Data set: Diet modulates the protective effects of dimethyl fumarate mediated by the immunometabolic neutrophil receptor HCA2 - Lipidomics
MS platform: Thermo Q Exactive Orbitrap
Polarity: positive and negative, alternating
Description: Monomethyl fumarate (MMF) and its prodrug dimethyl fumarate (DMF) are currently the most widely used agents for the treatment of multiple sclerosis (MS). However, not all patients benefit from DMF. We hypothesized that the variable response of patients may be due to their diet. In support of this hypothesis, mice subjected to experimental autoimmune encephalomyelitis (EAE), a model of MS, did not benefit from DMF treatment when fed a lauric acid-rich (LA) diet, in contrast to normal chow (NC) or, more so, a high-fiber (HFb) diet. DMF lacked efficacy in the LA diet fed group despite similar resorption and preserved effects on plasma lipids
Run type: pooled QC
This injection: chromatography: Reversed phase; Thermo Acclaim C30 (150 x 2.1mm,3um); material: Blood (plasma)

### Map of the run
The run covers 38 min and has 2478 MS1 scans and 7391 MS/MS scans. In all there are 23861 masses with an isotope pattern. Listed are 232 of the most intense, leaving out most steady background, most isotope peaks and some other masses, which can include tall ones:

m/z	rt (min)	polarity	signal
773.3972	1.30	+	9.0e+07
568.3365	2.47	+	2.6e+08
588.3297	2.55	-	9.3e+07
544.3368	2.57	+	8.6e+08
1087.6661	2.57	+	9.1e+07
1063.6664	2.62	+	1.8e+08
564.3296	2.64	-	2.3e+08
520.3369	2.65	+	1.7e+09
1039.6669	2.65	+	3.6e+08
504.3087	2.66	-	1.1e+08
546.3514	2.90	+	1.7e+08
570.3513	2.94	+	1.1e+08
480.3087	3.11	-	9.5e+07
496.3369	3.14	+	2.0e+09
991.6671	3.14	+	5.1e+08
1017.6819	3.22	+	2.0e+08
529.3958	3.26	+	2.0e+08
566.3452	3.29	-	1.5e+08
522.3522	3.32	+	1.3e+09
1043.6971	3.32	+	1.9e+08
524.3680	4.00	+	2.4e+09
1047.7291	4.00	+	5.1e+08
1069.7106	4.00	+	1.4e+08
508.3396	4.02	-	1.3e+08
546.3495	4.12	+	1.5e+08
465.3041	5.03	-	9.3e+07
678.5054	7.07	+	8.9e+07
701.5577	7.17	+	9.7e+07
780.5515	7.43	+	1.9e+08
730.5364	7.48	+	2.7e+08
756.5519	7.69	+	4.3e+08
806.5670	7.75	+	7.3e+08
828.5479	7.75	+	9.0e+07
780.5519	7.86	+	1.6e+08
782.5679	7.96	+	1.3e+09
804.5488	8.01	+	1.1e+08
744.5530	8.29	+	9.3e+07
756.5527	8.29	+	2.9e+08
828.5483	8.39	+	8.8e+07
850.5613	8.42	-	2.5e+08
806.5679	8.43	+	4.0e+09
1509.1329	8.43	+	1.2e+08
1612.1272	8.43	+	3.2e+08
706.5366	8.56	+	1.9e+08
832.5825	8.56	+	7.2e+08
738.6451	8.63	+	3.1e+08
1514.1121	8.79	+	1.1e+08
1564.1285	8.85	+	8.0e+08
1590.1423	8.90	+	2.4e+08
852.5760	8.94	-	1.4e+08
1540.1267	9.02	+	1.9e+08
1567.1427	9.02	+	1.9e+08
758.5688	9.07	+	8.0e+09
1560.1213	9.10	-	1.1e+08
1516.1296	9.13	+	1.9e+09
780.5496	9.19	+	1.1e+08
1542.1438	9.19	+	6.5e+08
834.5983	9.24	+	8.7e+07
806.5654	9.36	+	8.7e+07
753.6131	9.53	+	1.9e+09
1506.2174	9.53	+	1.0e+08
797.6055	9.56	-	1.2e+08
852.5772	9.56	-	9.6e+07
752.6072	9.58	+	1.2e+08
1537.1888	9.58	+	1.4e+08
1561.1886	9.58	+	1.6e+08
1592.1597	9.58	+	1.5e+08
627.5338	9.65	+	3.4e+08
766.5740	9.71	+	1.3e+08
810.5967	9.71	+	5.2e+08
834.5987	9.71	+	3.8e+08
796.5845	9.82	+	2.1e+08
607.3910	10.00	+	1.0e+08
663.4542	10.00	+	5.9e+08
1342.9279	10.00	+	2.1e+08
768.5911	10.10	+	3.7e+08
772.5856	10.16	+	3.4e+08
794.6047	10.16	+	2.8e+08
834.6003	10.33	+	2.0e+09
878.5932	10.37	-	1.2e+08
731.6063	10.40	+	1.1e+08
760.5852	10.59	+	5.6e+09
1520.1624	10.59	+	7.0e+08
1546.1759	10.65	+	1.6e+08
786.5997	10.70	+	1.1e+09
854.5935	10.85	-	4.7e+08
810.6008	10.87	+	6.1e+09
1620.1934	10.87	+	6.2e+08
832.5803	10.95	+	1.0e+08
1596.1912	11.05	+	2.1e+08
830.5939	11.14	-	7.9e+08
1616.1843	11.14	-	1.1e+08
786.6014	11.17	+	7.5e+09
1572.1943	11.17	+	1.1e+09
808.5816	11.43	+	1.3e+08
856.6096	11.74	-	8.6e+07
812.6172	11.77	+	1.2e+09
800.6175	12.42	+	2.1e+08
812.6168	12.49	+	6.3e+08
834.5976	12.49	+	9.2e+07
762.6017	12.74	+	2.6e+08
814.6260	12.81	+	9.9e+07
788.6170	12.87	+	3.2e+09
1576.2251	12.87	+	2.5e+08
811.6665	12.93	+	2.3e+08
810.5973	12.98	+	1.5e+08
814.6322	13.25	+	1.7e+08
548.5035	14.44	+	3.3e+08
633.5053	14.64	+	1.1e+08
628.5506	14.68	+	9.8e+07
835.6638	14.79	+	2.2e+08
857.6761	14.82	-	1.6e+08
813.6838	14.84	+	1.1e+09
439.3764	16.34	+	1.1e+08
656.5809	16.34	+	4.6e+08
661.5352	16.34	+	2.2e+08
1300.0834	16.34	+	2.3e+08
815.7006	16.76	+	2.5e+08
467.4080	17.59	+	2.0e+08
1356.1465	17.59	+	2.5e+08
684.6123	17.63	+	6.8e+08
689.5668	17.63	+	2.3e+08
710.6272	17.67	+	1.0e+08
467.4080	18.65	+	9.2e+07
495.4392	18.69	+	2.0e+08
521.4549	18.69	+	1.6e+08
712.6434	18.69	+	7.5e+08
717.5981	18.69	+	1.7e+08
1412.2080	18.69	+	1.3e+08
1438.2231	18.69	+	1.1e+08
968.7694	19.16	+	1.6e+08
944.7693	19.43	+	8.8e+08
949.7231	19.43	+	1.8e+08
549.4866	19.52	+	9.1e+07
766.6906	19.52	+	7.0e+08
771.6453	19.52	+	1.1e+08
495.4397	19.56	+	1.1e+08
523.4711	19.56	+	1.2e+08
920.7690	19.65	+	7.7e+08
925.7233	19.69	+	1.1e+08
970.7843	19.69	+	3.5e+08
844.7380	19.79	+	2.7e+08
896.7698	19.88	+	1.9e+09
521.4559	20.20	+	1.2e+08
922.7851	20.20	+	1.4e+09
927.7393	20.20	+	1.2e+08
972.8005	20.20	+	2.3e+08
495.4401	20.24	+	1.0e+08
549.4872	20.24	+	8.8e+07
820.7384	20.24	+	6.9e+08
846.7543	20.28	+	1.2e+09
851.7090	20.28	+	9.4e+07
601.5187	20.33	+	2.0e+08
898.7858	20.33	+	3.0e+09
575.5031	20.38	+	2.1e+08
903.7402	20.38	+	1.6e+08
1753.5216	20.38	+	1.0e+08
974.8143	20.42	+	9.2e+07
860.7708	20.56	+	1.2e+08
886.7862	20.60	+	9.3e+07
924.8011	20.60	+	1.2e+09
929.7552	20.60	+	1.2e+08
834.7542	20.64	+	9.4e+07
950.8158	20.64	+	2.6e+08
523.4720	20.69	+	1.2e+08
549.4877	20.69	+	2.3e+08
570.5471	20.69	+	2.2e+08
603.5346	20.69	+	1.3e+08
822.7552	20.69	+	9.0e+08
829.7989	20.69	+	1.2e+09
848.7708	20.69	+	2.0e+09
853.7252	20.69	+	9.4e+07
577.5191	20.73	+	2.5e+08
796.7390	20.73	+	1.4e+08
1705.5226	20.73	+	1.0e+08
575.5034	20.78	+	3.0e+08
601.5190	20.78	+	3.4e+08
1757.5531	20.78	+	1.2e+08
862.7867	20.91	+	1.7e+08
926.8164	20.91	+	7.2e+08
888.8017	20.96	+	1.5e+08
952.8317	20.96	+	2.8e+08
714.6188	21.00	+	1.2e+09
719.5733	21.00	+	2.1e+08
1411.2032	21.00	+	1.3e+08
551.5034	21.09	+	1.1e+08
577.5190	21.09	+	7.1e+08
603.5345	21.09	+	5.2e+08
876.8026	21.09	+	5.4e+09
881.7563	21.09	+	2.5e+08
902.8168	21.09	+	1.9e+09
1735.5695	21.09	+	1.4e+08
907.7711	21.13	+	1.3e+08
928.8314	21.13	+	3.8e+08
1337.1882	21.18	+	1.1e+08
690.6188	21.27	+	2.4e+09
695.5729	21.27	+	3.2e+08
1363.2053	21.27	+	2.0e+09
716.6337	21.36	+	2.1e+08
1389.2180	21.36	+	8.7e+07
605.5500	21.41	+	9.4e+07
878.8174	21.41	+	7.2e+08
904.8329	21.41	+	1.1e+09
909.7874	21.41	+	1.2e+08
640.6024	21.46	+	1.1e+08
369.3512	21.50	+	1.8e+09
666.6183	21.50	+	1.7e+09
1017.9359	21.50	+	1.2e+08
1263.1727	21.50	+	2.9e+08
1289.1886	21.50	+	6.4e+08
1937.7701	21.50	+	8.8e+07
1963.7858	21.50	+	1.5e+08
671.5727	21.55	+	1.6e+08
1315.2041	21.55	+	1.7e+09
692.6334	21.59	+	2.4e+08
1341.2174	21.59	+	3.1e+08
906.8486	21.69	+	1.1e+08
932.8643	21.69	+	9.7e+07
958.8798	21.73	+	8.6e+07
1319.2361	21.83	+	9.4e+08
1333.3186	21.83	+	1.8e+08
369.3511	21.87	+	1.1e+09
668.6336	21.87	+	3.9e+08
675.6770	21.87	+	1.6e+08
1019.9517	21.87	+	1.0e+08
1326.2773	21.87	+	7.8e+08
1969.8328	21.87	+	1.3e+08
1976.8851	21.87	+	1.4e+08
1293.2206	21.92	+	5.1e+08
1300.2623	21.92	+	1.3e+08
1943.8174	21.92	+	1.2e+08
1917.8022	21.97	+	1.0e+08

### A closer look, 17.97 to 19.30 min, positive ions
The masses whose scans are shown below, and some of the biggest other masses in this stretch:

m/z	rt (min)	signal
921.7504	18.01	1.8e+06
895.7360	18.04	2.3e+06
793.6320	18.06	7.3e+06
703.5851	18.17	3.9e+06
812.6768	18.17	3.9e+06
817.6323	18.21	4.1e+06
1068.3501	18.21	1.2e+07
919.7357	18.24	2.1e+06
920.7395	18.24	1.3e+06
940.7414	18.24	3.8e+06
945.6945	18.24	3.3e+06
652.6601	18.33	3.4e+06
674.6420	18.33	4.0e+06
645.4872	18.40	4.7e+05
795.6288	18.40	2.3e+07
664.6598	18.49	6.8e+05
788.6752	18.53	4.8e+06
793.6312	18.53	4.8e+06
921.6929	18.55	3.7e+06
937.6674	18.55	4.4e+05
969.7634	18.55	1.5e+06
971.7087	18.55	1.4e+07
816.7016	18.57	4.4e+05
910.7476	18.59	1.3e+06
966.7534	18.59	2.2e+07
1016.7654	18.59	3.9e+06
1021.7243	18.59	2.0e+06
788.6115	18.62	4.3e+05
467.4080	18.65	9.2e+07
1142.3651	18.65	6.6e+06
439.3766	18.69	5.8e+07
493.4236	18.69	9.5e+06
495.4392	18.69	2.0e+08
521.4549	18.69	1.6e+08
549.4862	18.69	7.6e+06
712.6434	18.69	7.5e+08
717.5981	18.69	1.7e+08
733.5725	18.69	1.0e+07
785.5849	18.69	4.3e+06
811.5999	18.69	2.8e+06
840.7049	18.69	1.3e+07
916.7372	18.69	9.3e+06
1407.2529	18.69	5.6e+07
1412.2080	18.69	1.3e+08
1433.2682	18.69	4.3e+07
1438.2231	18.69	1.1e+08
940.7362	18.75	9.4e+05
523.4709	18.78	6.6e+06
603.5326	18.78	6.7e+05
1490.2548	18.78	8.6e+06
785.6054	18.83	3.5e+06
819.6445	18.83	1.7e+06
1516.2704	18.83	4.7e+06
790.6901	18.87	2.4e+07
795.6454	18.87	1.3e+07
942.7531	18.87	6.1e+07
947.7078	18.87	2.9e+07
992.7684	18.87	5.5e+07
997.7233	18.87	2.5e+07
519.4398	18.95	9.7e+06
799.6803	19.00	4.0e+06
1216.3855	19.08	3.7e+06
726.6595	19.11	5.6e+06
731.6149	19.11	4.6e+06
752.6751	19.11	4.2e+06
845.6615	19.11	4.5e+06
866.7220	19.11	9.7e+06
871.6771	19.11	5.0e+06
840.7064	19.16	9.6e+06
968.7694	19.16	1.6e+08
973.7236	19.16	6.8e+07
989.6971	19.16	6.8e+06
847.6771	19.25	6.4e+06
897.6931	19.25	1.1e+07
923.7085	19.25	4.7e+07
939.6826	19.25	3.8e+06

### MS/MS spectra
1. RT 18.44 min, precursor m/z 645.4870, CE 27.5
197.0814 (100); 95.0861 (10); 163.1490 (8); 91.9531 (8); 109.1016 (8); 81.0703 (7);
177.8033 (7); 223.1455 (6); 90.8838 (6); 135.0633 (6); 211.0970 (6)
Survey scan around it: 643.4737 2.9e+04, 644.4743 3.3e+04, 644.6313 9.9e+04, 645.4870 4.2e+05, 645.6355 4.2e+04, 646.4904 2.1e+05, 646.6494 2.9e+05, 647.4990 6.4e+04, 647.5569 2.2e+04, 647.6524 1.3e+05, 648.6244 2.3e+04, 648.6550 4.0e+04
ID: Fragments with one fitting formula: 163.1490 C12H19+, 109.1016 C8H13+, 95.0861 C7H11+, 81.0703 C6H9+. Formula: undetermined. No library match.

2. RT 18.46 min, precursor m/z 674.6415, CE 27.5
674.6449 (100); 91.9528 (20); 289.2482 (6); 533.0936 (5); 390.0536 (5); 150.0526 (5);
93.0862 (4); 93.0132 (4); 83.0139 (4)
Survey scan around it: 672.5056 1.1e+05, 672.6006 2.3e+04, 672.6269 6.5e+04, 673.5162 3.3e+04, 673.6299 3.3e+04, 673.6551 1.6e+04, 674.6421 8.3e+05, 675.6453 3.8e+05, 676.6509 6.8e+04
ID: Ion formula C42H85NNaO3+; adduct and structure open. Another ion of the same compound would help confirm this.

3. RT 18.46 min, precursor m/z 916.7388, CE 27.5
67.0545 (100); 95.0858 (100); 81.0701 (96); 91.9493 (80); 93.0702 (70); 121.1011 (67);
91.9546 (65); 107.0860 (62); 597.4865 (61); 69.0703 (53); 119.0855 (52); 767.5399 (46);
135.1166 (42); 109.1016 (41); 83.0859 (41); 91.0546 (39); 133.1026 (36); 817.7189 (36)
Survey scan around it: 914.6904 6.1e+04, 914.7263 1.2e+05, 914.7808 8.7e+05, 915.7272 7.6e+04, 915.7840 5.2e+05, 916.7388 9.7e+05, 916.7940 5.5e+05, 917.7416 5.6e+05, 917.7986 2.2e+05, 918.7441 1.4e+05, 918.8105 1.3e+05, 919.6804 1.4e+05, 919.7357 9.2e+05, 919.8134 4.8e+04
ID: Best ion formula, uncertain: C59H98NO6+. Estimated probability 0.74.
Assigned peaks:
67.0545: C5H7+
69.0703: C5H9+
81.0701: C6H9+
83.0859: C6H11+
91.0546: C7H7+
93.0702: C7H9+
95.0858: C7H11+
107.0860: C8H11+
109.1016: C8H13+
119.0855: C9H11+
121.1011: C9H13+
133.1026: C10H13+
135.1166: C10H15+
597.4865: C39H65O4+

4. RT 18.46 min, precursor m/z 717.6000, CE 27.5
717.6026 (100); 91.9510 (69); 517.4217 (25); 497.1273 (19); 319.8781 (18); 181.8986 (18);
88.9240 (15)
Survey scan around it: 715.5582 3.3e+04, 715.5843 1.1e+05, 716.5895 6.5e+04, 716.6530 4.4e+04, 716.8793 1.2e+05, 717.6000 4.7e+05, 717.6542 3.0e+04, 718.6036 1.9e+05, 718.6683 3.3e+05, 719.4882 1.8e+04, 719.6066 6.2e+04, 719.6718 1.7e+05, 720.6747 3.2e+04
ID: Ion formula C43H82NaO6+; adduct and structure open. This scan alone may not settle the call. Much of the strong signal is not assigned to this ion.

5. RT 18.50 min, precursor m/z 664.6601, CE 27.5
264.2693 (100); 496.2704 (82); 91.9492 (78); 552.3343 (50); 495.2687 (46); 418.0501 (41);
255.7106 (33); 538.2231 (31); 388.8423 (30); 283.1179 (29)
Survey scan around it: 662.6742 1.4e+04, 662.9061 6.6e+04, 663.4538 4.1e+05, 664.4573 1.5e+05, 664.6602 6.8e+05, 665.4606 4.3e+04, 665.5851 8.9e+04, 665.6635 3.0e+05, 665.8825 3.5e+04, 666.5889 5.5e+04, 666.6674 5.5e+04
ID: Probably Cer 43:1;O2, C43H85NO3, as [M+H]+. Much of the strong signal is not assigned to this ion.

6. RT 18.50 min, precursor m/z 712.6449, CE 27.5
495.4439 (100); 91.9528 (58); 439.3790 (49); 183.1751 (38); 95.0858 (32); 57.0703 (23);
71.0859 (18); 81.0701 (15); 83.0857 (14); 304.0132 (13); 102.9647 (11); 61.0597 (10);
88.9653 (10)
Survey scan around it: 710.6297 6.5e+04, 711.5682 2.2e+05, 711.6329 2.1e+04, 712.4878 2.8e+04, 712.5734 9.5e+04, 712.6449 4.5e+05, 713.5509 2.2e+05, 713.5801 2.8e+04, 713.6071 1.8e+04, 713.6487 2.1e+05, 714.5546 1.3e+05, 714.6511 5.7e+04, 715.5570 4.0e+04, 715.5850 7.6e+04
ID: Comes out with scan 4, and together they fit one molecule, C43H82O6, as [M+Na]+ there and [M+NH4]+ here. Lipid: TG 40:0 (C43H82O6, [M+NH4]+).
Assigned peaks:
57.0703: C4H9+
71.0859: C5H11+
81.0701: C6H9+
83.0857: C6H11+
95.0858: C7H11+
183.1751: C12H23O+
439.3790: C27H51O4+
495.4439: C31H59O4+

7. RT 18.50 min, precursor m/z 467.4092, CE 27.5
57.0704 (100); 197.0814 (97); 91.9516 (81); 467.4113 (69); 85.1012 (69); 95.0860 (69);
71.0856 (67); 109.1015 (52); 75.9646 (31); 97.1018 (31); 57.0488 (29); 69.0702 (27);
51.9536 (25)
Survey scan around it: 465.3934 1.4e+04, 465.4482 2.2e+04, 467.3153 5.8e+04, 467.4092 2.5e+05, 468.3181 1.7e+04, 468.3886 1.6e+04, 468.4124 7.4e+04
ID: Best ion formula, uncertain: C29H55O4+. Estimated probability 0.79.
Assigned peaks:
57.0704: C4H9+
69.0702: C5H9+
71.0856: C5H11+
85.1012: C6H13+
95.0860: C7H11+
97.1018: C7H13+
109.1015: C8H13+
467.4113: C29H55O4+ precursor

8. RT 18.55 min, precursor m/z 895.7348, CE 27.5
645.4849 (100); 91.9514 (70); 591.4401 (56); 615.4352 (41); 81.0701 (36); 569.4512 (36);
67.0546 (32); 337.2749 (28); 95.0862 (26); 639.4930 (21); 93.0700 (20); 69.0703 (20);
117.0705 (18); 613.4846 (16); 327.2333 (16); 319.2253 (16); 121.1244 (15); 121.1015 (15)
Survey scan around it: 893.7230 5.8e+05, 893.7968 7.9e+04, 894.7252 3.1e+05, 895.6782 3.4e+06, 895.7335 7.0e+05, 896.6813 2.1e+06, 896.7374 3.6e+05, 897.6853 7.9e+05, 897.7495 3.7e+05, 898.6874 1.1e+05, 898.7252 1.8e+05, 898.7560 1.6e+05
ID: Ion formula C55H100NaO7+; adduct and structure open. This scan alone may not settle the call. Estimated probability 0.95. The spectrum may be mixed.
Assigned peaks:
67.0546: C5H7+
69.0703: C5H9+
81.0701: C6H9+
93.0700: C7H9+
95.0862: C7H11+
117.0705: C9H9+
121.1015: C9H13+
569.4512: C35H62NaO4+
639.4930: C39H68NaO5+

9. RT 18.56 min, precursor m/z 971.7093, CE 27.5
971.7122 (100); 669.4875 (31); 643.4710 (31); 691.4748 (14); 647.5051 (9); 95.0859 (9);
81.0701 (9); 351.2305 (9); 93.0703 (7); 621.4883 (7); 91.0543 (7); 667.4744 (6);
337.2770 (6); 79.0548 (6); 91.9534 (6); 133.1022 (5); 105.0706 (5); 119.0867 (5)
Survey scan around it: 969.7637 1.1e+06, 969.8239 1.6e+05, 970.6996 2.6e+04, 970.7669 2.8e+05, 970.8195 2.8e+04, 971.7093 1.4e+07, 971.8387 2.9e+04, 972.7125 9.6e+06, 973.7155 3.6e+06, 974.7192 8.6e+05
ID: Best ion formula, uncertain: C63H96NaO6+.
Assigned peaks:
79.0548: C6H7+
81.0701: C6H9+
91.0543: C7H7+
93.0703: C7H9+
95.0859: C7H11+
105.0706: C8H9+
119.0867: C9H11+
133.1022: C10H13+
337.2770: C21H37O3+
971.7122: C63H96NaO6+ precursor

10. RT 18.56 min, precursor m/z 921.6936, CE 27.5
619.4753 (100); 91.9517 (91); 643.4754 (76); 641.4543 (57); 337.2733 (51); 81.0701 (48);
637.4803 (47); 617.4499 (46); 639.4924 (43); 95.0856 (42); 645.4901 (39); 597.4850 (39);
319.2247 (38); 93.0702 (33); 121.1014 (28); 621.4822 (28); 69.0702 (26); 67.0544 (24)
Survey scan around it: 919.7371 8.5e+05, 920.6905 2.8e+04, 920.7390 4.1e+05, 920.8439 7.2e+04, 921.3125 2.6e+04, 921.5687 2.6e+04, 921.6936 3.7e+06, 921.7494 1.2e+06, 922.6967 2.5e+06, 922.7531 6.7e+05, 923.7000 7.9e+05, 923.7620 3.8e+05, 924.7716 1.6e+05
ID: Best ion formula, uncertain: C59H94NaO6+.
Assigned peaks:
67.0544: C5H7+
69.0702: C5H9+
81.0701: C6H9+
93.0702: C7H9+
95.0856: C7H11+
121.1014: C9H13+
319.2247: C18H32NaO3+

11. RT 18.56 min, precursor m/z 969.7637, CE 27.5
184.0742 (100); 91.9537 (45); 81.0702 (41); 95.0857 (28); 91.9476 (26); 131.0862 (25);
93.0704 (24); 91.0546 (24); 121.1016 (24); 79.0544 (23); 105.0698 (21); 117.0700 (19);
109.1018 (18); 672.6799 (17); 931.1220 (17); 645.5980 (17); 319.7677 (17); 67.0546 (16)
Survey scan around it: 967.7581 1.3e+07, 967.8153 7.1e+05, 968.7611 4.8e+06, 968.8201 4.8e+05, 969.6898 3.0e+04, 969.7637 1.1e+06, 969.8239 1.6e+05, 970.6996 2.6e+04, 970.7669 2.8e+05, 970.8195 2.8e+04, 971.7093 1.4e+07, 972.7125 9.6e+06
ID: Fragments with one fitting formula: 131.0862 C10H11+, 121.1016 C9H13+, 117.0700 C9H9+, 109.1018 C8H13+, 95.0857 C7H11+, 93.0704 C7H9+, 91.0546 C7H7+, 81.0702 C6H9+, 79.0544 C6H7+, 67.0546 C5H7+. Commonly read as 91.0546 (benzyl or tropylium), though other structures fit. Formula: undetermined. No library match.

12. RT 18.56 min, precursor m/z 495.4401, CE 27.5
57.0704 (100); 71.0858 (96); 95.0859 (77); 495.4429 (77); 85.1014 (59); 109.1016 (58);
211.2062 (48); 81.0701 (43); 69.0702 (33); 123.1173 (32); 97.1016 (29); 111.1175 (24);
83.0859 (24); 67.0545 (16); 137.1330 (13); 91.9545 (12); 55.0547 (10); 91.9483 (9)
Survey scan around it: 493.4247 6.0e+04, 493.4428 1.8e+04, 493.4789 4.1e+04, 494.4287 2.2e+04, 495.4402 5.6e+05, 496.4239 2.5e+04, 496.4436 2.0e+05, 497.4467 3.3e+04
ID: Best ion formula, uncertain: C31H59O4+.
Assigned peaks:
55.0547: C4H7+
57.0704: C4H9+
67.0545: C5H7+
69.0702: C5H9+
71.0858: C5H11+
81.0701: C6H9+
83.0859: C6H11+
85.1014: C6H13+
95.0859: C7H11+
97.1016: C7H13+
109.1016: C8H13+
111.1175: C8H15+
123.1173: C9H15+
137.1330: C10H17+
211.2062: C14H27O+
495.4429: C31H59O4+ precursor

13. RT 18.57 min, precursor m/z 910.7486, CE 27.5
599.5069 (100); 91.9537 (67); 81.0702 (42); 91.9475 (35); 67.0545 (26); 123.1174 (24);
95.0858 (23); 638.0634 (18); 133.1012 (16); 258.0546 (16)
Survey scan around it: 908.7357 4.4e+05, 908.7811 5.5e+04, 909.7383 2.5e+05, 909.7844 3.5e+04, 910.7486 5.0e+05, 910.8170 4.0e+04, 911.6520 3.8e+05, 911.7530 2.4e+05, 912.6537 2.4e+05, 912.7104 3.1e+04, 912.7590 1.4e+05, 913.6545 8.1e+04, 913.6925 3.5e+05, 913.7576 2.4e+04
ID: Best ion formula, uncertain: C55H101NNaO7+. Another ion of the same compound would help confirm this. Estimated probability 0.89.
Assigned peaks:
67.0545: C5H7+
81.0702: C6H9+
95.0858: C7H11+
123.1174: C9H15+
133.1012: C10H13+

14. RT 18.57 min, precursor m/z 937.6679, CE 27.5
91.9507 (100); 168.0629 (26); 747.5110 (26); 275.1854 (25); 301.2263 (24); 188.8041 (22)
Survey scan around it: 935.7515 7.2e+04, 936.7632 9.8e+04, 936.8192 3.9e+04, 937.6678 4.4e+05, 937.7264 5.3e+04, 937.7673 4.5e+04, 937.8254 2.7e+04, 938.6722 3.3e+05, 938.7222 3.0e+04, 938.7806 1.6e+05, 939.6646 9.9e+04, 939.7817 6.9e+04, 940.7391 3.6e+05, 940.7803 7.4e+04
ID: Best ion formula, uncertain: C59H94KO6+. Another ion of the same compound would help confirm this. Much of the strong signal is not assigned to this ion.

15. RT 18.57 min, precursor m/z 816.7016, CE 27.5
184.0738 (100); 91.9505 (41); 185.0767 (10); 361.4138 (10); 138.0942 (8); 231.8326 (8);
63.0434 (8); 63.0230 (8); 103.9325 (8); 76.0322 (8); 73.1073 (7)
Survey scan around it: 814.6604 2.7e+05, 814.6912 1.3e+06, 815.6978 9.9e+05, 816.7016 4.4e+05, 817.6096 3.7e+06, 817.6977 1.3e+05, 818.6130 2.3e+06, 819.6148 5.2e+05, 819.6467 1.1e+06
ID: Probably SM 42:1;O2, C47H95N2O6P, as [M+H]+. The selected precursor is its M+1 isotope peak. Estimated probability 0.82.

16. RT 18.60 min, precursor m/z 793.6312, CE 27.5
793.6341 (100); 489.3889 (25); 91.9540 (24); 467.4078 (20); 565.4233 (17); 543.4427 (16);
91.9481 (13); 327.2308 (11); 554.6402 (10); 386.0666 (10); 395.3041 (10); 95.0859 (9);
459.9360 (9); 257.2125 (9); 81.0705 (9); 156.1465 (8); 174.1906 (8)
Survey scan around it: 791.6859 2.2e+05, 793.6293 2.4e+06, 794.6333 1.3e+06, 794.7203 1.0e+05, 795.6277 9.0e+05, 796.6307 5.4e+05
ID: Best ion formula, uncertain: C49H86NaO6+.
Assigned peaks:
81.0705: C6H9+
95.0859: C7H11+
257.2125: C15H29O3+
489.3889: C29H54NaO4+
565.4233: C35H58NaO4+
793.6341: C49H86NaO6+ precursor

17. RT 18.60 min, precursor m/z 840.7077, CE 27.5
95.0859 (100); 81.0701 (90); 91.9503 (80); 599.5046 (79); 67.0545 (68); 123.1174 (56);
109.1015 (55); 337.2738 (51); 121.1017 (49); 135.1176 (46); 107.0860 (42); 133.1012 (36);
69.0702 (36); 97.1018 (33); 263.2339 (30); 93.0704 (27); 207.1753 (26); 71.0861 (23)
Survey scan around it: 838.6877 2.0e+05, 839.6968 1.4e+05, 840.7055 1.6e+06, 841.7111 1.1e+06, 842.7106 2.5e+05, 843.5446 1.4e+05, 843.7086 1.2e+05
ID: Best ion formula, uncertain: C53H94NO6+.
Assigned peaks:
67.0545: C5H7+
69.0702: C5H9+
71.0861: C5H11+
81.0701: C6H9+
93.0704: C7H9+
95.0859: C7H11+
97.1018: C7H13+
107.0860: C8H11+
109.1015: C8H13+
121.1017: C9H13+
123.1174: C9H15+
133.1012: C10H13+
135.1176: C10H15+
207.1753: C14H23O+
337.2738: C21H37O3+
599.5046: C39H67O4+

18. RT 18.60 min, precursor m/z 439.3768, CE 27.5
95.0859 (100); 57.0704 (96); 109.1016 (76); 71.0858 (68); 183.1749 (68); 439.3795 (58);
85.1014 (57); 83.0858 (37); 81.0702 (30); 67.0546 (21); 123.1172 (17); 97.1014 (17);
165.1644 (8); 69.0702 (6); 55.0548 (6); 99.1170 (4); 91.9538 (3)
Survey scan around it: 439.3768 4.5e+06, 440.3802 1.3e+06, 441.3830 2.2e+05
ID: Ion formula C27H51O4+; adduct and structure open. Estimated probability 0.99.
Assigned peaks:
55.0548: C4H7+
57.0704: C4H9+
67.0546: C5H7+
69.0702: C5H9+
71.0858: C5H11+
81.0702: C6H9+
83.0858: C6H11+
85.1014: C6H13+
95.0859: C7H11+
97.1014: C7H13+
109.1016: C8H13+
123.1172: C9H15+
165.1644: C12H21+
183.1749: C12H23O+
439.3795: C27H51O4+ precursor

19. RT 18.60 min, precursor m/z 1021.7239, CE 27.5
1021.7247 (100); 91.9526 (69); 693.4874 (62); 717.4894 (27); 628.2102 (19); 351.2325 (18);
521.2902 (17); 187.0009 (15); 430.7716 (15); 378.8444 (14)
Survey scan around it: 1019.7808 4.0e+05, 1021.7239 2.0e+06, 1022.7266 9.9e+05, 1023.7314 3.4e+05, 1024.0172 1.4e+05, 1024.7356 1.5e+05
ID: Ion formula C67H98NaO6+; adduct and structure open. Another ion of the same compound would help confirm this.

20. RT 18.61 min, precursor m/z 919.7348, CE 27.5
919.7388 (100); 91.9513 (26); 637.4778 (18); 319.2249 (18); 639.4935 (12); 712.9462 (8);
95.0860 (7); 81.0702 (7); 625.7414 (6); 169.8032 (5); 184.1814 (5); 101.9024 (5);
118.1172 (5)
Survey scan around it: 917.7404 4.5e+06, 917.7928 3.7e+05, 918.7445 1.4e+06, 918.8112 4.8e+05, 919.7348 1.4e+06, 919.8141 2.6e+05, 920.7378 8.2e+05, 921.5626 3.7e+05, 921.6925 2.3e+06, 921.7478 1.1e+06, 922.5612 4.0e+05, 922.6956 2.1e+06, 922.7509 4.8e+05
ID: Ion formula C57H100NaO7+; adduct and structure open. Estimated probability 0.97.
Assigned peaks:
81.0702: C6H9+
95.0860: C7H11+
319.2249: C18H32NaO3+
637.4778: C39H66NaO5+
639.4935: C39H68NaO5+
919.7388: C57H100NaO7+ precursor

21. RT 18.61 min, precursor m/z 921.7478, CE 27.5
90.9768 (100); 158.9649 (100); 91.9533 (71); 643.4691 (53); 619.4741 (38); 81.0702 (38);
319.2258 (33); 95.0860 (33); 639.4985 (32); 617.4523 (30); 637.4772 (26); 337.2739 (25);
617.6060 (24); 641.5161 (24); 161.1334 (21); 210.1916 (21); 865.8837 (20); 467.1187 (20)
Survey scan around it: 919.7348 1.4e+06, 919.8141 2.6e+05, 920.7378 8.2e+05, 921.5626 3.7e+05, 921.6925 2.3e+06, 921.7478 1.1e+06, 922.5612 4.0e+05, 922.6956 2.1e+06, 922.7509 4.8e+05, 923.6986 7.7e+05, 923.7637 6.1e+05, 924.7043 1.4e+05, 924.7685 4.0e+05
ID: Best ion formula, uncertain: C57H102NaO7+. This scan alone may not settle the call. The spectrum may be mixed.

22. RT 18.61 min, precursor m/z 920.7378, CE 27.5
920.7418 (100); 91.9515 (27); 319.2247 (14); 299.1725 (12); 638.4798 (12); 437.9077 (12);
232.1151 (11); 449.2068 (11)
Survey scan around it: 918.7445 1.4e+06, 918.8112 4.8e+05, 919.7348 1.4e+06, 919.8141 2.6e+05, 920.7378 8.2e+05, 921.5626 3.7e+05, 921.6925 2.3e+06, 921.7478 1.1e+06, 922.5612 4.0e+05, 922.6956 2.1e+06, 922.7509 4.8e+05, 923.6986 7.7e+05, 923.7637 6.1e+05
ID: Ion formula C57H100NaO7+; adduct and structure open. The selected precursor is its M+1 isotope peak.

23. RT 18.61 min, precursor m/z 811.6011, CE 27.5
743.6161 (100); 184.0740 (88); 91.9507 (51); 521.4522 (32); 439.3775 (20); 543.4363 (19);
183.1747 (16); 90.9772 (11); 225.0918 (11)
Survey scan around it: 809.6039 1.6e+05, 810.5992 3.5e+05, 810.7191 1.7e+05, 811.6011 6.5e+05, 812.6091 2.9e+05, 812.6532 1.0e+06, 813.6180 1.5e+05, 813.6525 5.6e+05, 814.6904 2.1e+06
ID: Best ion formula, uncertain: C46H85NO8P+. The selected precursor is its M+1 isotope peak. Estimated probability 0.87.

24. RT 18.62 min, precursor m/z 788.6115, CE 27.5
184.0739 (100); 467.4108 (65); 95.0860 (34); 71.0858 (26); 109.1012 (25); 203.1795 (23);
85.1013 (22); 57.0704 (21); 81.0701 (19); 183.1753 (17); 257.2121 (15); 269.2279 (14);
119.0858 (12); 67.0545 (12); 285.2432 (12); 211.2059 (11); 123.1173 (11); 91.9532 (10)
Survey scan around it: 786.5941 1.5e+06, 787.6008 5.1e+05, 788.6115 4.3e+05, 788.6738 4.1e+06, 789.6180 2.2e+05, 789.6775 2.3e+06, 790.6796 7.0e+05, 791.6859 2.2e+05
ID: Fragments with one fitting formula: 123.1173 C9H15+, 119.0858 C9H11+, 109.1012 C8H13+, 95.0860 C7H11+, 85.1013 C6H13+, 81.0701 C6H9+, 71.0858 C5H11+, 67.0545 C5H7+, 57.0704 C4H9+. Formula: undetermined. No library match. The spectrum may be mixed.

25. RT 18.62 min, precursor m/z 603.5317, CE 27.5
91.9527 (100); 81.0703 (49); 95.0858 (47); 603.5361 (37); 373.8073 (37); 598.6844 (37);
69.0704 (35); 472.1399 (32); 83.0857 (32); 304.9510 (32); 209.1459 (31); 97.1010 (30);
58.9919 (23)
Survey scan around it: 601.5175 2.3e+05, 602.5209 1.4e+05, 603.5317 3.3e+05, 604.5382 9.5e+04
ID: Fragments with one fitting formula: 97.1010 C7H13+, 95.0858 C7H11+, 83.0857 C6H11+, 81.0703 C6H9+, 69.0704 C5H9+. Formula: undetermined. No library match.

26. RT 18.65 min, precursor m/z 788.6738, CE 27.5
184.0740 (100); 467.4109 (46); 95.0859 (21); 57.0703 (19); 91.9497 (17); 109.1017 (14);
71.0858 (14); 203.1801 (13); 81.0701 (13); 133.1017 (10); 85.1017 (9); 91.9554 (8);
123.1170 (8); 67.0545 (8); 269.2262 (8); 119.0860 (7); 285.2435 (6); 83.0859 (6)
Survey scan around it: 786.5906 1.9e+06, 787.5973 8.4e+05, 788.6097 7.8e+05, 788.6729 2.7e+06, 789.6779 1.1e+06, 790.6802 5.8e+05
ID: Fragments with one fitting formula: 133.1017 C10H13+, 123.1170 C9H15+, 119.0860 C9H11+, 109.1017 C8H13+, 95.0859 C7H11+, 85.1017 C6H13+, 83.0859 C6H11+, 81.0701 C6H9+, 71.0858 C5H11+, 67.0545 C5H7+, 57.0703 C4H9+. Formula: undetermined. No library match.

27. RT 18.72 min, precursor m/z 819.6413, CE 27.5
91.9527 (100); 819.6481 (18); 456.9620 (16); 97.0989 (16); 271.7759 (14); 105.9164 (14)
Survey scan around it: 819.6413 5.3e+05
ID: Best ion formula, uncertain: C51H88NaO6+. Another ion of the same compound would help confirm this. Much of the strong signal is not assigned to this ion.

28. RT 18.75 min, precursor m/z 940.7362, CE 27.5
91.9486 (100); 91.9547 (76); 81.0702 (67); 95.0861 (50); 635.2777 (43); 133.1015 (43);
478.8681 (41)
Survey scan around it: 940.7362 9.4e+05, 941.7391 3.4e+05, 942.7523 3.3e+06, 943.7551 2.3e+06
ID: Best ion formula, uncertain: C54H103NO9P+. Much of the strong signal is not assigned to this ion.

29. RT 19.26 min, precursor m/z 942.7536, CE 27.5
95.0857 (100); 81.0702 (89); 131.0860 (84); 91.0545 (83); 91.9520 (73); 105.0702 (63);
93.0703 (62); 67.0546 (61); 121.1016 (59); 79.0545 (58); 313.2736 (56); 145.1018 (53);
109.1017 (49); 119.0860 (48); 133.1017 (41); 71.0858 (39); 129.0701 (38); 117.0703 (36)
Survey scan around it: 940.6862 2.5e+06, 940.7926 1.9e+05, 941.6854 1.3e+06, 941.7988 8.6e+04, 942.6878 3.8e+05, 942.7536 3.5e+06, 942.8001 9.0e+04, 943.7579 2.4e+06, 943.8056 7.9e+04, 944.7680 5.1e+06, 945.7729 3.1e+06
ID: C61H100NO6+; most likely C61H96O6 as [M+NH4]+. No structure assigned. Estimated probability 0.96.
Assigned peaks:
67.0546: C5H7+
71.0858: C5H11+
79.0545: C6H7+
81.0702: C6H9+
91.0545: C7H7+
93.0703: C7H9+
95.0857: C7H11+
105.0702: C8H9+
109.1017: C8H13+
117.0703: C9H9+
119.0860: C9H11+
121.1016: C9H13+
129.0701: C10H9+
131.0860: C10H11+
133.1017: C10H13+
145.1018: C11H13+
313.2736: C19H37O3+

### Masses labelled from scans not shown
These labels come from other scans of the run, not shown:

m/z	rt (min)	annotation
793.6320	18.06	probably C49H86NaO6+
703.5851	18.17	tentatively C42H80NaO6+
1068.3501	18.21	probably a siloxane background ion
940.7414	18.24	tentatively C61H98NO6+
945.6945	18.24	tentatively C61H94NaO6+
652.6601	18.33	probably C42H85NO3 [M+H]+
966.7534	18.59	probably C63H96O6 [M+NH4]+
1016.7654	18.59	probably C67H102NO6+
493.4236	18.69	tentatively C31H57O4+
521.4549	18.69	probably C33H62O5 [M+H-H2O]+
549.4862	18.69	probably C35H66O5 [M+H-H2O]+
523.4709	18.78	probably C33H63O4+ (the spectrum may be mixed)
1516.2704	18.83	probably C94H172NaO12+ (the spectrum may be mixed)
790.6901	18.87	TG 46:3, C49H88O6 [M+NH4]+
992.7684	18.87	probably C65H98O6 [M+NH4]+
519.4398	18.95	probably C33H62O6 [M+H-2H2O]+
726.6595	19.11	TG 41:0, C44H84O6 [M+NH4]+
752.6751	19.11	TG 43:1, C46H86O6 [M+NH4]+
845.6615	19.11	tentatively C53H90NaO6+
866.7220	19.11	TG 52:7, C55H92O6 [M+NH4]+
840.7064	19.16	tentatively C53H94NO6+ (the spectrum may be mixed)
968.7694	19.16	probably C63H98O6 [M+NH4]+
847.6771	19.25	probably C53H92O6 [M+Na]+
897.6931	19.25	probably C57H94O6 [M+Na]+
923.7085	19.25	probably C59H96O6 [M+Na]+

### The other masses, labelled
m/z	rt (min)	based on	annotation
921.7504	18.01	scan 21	tentatively C57H102NaO7+ (the spectrum may be mixed)
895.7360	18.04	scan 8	probably C55H100NaO7+ (the spectrum may be mixed)
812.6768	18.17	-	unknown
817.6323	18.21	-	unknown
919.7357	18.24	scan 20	C57H100NaO7+
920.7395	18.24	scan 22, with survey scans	probably an isotope peak of 919.7357
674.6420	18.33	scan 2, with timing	probably [M+Na]+ of the molecule that gives 652.6601 (C42H85NO3)
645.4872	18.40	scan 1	unknown
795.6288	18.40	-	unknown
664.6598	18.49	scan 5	likely Cer 43:1;O2, C43H85NO3 [M+H]+ (the spectrum may be mixed)
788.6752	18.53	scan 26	unknown
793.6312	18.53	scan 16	tentatively C49H86NaO6+
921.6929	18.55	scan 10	tentatively C59H94NaO6+
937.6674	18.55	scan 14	tentatively C59H94KO6+ (the spectrum may be mixed)
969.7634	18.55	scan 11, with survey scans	probably an isotope peak of 966.7534
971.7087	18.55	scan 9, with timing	probably [M+Na]+ of the molecule that gives 966.7534 (C63H96O6)
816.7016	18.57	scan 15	perhaps an isotope peak of C47H96N2O6P+
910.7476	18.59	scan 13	tentatively C55H101NNaO7+
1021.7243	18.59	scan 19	probably C67H98NaO6+
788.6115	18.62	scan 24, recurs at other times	unknown (perhaps background, or a peak's tail)
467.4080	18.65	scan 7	tentatively C29H55O4+
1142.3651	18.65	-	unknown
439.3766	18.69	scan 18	C27H51O4+
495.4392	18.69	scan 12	tentatively C31H59O4+
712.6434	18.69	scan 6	TG 40:0, C43H82O6 [M+NH4]+
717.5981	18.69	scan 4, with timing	probably [M+Na]+ of the molecule that gives 712.6434 (TG 40:0)
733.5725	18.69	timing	probably [M+K]+ of the molecule that gives 712.6434 (TG 40:0)
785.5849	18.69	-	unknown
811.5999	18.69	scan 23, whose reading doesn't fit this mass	unknown
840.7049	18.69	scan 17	tentatively C53H94NO6+
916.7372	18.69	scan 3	tentatively C59H98NO6+
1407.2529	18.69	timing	probably [2M+NH4]+ of the molecule that gives 712.6434 (TG 40:0)
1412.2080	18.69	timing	probably [2M+Na]+ of the molecule that gives 712.6434 (TG 40:0)
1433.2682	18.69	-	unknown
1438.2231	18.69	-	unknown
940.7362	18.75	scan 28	tentatively C54H103NO9P+ (the spectrum may be mixed)
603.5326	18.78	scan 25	unknown
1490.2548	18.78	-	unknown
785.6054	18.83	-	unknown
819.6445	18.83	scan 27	tentatively C51H88NaO6+ (the spectrum may be mixed)
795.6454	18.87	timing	probably [M+Na]+ of the molecule that gives 790.6901 (TG 46:3)
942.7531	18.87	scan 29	probably C61H96O6 [M+NH4]+
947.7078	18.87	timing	probably [M+Na]+ of the molecule that gives 942.7531 (C61H96O6)
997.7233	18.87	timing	probably [M+Na]+ of the molecule that gives 992.7684 (C65H98O6)
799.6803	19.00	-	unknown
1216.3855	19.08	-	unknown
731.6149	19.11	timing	probably [M+Na]+ of the molecule that gives 726.6595 (TG 41:0)
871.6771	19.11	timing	probably [M+Na]+ of the molecule that gives 866.7220 (TG 52:7)
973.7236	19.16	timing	probably [M+Na]+ of the molecule that gives 968.7694 (C63H98O6)
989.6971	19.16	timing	probably [M+K]+ of the molecule that gives 968.7694 (C63H98O6)
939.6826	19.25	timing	probably [M+K]+ of the molecule that gives 923.7085 (C59H96O6)

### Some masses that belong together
- At 18.33 min, 2 masses probably come from one molecule, C42H85NO3: 652.6601 [M+H]+ and 674.6420 [M+Na]+.
- At 18.59 min, 2 masses probably come from one molecule, C63H96O6: 966.7534 [M+NH4]+ and 971.7087 [M+Na]+.
- At 18.69 min, 5 masses probably come from one molecule, TG 40:0 (C43H82O6): 712.6434 [M+NH4]+, 717.5981 [M+Na]+, 733.5725 [M+K]+, 1412.2080 [2M+Na]+ and 1407.2529 [2M+NH4]+.
- At 18.87 min, 2 masses probably come from one molecule, TG 46:3 (C49H88O6): 790.6901 [M+NH4]+ and 795.6454 [M+Na]+.
- At 18.87 min, 2 masses probably come from one molecule, C61H96O6: 942.7531 [M+NH4]+ and 947.7078 [M+Na]+.
- At 18.87 min, 2 masses probably come from one molecule, C65H98O6: 992.7684 [M+NH4]+ and 997.7233 [M+Na]+.
- At 19.11 min, 2 masses probably come from one molecule, TG 52:7 (C55H92O6): 866.7220 [M+NH4]+ and 871.6771 [M+Na]+.
- At 19.11 min, 2 masses probably come from one molecule, TG 41:0 (C44H84O6): 726.6595 [M+NH4]+ and 731.6149 [M+Na]+.
- At 19.16 min, 3 masses probably come from one molecule, C63H98O6: 968.7694 [M+NH4]+, 973.7236 [M+Na]+ and 989.6971 [M+K]+.
- At 19.25 min, 2 masses probably come from one molecule, C59H96O6: 923.7085 [M+Na]+ and 939.6826 [M+K]+.